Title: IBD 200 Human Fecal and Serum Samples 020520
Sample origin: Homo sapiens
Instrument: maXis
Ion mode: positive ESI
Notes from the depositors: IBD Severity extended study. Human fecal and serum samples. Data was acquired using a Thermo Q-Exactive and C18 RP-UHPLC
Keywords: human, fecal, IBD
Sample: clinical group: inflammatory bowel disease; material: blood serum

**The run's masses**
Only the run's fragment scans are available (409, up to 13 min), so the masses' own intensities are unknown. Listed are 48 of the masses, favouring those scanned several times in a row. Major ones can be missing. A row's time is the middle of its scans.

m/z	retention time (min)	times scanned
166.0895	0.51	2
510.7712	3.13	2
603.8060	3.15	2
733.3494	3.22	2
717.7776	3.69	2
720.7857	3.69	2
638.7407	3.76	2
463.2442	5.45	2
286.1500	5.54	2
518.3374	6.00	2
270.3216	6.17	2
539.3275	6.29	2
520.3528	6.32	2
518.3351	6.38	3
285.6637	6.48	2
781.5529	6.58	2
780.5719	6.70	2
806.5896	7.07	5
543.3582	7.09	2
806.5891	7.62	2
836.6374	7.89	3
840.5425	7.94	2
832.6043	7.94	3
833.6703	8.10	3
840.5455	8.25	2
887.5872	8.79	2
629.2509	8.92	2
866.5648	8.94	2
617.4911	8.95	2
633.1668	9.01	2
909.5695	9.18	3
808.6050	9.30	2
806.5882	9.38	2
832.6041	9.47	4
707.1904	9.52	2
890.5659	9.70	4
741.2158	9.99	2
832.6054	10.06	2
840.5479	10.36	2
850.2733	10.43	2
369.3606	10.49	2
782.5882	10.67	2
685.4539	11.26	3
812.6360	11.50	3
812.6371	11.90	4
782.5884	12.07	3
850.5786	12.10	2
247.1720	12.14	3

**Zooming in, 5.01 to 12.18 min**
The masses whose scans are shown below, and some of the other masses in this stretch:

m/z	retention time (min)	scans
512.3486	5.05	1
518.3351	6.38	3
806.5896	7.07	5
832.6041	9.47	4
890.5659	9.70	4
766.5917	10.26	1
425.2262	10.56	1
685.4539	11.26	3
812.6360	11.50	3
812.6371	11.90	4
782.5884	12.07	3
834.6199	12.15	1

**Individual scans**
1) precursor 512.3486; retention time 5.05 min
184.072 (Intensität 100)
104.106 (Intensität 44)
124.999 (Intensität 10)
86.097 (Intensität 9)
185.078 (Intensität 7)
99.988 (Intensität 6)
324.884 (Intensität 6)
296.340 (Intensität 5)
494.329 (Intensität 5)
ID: Best ion formula, uncertain: C25H55NO5PS+. (p = 0.61).
Annotated peaks:
124.999 C2H6O4P+
104.106 C5H14NO+
86.097 C5H12N+

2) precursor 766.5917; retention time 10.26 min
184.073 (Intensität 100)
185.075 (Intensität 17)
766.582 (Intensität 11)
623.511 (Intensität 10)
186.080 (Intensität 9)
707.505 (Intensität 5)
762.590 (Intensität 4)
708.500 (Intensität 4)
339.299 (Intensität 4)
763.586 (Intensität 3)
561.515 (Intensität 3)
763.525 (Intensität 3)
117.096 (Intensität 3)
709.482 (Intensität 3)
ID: A weak lead: SM 38:6;O2, C43H77N2O6P, [M+NH4]+. (p = 0.65).
Annotated peaks:
766.582 C43H81N3O6P+ precursor
708.500 C39H71N3O6P+
707.505 C40H72N2O6P+

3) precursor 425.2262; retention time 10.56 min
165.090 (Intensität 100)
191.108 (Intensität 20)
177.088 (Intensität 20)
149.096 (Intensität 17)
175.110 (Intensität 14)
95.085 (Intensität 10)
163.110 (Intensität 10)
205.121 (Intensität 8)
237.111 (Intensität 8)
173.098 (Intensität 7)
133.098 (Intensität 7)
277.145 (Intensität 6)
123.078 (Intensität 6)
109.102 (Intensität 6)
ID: Likely siloxane background ion. A better scan would help confirm this. (p = 0.83)

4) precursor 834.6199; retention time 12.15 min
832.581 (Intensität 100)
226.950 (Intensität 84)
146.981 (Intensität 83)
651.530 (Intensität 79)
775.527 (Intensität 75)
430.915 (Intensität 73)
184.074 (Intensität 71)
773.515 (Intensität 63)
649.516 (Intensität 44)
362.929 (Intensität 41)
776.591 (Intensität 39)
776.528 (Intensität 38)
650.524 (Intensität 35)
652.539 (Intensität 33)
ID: Best ion formula, uncertain: C47H90KNO6P+. This ion alone may not settle the call.

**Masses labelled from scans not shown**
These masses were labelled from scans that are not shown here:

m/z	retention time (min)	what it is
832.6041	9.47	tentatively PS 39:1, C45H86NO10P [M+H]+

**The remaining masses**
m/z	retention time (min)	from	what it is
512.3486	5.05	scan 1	tentatively C25H55NO5PS+
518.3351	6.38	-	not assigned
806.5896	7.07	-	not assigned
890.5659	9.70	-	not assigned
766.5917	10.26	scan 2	tentatively SM 38:6;O2, C43H77N2O6P [M+NH4]+
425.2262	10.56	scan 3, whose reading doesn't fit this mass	not assigned
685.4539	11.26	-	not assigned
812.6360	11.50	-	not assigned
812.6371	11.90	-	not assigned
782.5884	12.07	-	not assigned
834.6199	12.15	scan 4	tentatively C47H90KNO6P+